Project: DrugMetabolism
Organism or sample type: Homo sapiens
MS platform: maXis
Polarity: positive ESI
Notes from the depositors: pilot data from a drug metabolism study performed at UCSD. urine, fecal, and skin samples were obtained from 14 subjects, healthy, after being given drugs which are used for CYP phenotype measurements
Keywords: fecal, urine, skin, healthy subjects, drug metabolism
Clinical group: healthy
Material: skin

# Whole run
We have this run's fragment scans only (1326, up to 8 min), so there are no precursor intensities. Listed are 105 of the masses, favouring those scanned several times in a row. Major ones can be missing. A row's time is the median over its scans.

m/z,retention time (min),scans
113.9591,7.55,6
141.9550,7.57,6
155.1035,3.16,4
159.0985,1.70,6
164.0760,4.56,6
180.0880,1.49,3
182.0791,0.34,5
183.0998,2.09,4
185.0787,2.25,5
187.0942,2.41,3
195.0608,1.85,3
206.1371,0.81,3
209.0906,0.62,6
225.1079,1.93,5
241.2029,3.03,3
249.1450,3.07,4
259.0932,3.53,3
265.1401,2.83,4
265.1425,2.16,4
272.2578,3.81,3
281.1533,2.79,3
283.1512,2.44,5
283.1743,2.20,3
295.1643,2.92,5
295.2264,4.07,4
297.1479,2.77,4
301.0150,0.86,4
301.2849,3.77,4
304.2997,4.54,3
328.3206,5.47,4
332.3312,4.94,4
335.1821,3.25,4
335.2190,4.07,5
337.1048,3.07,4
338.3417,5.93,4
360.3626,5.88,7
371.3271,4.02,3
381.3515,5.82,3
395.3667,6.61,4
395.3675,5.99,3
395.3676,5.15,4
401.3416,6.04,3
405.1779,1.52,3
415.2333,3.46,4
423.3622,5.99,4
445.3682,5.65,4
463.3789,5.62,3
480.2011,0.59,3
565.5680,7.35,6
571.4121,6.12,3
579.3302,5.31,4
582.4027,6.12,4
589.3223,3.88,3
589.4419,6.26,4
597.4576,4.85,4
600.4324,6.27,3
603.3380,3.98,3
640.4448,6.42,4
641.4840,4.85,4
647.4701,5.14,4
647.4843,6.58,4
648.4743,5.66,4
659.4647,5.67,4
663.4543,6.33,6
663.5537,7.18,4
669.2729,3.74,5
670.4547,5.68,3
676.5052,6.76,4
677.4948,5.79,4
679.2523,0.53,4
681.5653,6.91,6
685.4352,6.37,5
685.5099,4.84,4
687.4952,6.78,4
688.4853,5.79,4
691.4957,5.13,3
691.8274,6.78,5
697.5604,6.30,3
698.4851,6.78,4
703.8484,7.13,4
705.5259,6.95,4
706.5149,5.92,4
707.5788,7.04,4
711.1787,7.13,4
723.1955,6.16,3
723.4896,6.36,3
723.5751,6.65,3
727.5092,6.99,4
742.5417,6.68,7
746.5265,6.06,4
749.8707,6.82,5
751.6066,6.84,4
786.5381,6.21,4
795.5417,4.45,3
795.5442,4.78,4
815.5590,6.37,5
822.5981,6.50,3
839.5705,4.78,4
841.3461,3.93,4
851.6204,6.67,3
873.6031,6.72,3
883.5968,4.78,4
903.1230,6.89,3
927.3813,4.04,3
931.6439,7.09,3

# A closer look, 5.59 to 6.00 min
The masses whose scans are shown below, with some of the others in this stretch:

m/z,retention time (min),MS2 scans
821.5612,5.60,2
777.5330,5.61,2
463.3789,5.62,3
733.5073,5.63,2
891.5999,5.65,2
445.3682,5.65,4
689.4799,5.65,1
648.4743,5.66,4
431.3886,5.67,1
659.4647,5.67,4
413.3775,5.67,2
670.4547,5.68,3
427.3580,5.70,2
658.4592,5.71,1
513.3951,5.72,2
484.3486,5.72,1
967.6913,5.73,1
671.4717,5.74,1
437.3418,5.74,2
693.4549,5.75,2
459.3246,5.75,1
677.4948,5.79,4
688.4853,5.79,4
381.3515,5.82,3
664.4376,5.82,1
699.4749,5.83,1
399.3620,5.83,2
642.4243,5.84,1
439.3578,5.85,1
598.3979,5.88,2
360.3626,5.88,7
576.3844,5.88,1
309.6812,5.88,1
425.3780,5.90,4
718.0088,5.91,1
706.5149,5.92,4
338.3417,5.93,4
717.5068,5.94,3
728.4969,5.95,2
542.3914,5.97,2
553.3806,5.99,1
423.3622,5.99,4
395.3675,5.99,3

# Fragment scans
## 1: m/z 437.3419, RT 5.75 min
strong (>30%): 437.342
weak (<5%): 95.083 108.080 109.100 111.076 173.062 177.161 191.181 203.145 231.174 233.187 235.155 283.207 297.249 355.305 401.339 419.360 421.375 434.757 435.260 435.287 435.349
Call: Tentative composition C30H45O2+. This scan alone may not settle the call.

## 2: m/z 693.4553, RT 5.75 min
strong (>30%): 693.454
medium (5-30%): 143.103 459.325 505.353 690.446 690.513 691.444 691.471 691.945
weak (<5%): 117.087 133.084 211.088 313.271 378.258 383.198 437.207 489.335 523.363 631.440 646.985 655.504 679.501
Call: The ion is C37H66NaO10+. This ion alone may not settle the call.

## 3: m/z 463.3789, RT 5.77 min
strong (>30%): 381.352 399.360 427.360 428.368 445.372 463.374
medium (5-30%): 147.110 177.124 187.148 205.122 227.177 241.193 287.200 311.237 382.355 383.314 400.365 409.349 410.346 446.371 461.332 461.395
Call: Tentative composition C29H51O4+. This scan alone may not settle the call. Estimated probability 0.86.
Assigned peaks: 463.374 precursor; 409.349 C29H45O+ (3 H2O lost); 399.360 C28H47O+ (CH2O2 + H2O lost); 383.314 C23H43O4+ (C6H8 lost); 381.352 C28H45+; 241.193 C18H25+; 227.177 C17H23+; 205.122 C13H17O2+; 187.148 C14H19+

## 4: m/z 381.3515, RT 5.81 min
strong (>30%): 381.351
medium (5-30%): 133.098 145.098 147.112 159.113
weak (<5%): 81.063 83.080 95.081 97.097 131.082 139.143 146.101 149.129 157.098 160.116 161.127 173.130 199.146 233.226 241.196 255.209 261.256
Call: Tentative composition C28H45+. This scan alone may not settle the call.

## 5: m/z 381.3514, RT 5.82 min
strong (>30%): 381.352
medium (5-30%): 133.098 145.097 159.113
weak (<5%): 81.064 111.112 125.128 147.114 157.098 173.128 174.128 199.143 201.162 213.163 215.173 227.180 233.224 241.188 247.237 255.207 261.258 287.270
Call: The ion is C28H45+.

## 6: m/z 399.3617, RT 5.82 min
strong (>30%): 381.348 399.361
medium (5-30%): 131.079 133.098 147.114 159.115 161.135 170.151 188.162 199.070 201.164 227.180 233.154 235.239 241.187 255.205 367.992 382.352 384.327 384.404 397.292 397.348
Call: Tentative composition C28H47O+.

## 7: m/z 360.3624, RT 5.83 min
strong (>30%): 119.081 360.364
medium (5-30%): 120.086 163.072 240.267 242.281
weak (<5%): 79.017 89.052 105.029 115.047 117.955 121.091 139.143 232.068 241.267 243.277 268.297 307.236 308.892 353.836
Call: The ion is C25H46N+. This scan alone may not settle the call.

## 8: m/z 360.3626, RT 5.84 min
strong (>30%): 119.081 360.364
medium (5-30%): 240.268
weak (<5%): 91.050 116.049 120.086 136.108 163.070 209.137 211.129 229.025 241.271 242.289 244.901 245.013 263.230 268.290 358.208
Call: The ion is C25H46N+. This scan alone may not settle the call.

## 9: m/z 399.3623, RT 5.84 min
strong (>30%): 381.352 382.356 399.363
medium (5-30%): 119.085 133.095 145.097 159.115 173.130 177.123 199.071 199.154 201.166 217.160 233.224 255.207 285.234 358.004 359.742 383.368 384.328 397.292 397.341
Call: Tentative composition C28H47O+.

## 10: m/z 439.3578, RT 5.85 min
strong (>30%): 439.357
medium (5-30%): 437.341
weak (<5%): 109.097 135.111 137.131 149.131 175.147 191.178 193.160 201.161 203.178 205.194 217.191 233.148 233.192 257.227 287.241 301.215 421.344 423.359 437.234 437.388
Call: Tentative composition C30H47O2+.

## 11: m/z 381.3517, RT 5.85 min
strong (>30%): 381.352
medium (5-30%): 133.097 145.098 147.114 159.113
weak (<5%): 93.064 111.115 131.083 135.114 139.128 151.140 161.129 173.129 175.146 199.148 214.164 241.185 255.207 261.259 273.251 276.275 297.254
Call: Tentative composition C28H45+. This scan alone may not settle the call.

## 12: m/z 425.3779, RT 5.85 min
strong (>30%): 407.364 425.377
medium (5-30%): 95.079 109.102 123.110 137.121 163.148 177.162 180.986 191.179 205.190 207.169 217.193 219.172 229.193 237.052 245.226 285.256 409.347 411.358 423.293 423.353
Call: The ion is C30H49O+.

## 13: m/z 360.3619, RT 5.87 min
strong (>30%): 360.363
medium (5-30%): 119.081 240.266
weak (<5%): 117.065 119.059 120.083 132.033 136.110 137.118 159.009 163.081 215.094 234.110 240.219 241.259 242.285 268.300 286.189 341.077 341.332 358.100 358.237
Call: The ion is C25H46N+. This scan alone may not settle the call.

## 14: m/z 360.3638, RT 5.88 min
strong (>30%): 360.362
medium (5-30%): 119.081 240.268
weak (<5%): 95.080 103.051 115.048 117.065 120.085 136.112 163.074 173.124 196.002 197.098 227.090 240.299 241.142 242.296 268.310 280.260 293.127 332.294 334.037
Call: The ion is C25H46N+. This scan alone may not settle the call.

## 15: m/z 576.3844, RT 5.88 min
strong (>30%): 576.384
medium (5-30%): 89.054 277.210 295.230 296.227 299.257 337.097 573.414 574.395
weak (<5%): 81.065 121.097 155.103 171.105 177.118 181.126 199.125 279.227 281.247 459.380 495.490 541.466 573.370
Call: Unknown.

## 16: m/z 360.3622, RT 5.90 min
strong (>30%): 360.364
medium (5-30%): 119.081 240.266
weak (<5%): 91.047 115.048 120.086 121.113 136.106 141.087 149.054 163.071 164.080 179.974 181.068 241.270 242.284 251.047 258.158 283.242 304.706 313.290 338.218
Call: The ion is C25H46N+. This scan alone may not settle the call.

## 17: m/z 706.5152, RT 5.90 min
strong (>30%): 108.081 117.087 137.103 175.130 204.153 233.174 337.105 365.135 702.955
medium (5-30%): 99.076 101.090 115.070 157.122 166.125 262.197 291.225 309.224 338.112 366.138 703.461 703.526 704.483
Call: Tentative composition C41H73NO6P+. This ion alone may not settle the call.

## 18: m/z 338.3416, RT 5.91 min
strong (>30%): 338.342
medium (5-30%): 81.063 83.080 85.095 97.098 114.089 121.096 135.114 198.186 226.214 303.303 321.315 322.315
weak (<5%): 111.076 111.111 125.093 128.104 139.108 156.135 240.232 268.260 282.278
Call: The ion is C22H44NO+. This scan alone may not settle the call.

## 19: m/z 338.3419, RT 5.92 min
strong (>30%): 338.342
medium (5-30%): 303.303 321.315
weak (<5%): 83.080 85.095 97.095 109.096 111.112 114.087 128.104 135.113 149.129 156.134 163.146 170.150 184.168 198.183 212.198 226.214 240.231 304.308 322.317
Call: Likely the lipid FA 22:1 amide (C22H43NO, [M+H]+). This scan alone may not settle the call. Estimated probability 0.81.
Assigned peaks: 338.342 precursor; 321.315 C22H41O+ (NH3 lost); 303.303 C22H39+ (H2O + NH3 lost); 240.231 C15H30NO+ (C7H14 lost); 226.214 C14H28NO+; 212.198 C13H26NO+; 198.183 C12H24NO+; 184.168 C11H22NO+; 163.146 C12H19+

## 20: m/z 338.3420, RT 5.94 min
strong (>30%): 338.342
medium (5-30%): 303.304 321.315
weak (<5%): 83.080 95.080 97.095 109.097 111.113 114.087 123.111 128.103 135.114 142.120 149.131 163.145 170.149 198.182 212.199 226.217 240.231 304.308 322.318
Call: The ion is C22H44NO+. This scan alone may not settle the call.

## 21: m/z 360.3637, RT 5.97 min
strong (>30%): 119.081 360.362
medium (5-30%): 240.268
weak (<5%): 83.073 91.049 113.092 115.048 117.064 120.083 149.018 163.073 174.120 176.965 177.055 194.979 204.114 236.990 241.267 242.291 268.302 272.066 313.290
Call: Tentative composition C25H46N+. This scan alone may not settle the call.

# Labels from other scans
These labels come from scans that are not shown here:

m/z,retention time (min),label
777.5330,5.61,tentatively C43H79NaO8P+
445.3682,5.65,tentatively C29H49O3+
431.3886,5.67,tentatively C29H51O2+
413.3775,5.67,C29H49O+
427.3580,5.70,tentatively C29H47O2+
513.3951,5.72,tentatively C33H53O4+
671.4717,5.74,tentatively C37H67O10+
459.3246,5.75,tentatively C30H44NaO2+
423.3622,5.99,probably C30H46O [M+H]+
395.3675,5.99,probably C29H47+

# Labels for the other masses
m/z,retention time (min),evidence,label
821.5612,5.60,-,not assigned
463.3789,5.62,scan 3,tentatively C29H51O4+
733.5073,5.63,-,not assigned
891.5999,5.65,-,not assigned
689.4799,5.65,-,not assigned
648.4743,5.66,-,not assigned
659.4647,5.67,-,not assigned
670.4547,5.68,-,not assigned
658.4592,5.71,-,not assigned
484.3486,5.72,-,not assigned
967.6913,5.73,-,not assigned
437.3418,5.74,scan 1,tentatively C30H45O2+
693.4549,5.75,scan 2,probably C37H66NaO10+
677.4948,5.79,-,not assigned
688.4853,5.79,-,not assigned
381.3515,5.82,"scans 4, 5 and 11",tentatively C28H45+
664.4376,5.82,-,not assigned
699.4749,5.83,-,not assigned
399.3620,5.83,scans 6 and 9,tentatively C28H47O+
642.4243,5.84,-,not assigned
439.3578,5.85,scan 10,tentatively C30H47O2+
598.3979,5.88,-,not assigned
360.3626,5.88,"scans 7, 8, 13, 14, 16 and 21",probably C25H46N+
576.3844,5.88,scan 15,not assigned
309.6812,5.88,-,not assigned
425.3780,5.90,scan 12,probably C30H49O+
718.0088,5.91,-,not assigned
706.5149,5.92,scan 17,tentatively C41H73NO6P+
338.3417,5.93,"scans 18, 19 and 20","likely FA 22:1 amide, C22H43NO [M+H]+, usually a lab contaminant"
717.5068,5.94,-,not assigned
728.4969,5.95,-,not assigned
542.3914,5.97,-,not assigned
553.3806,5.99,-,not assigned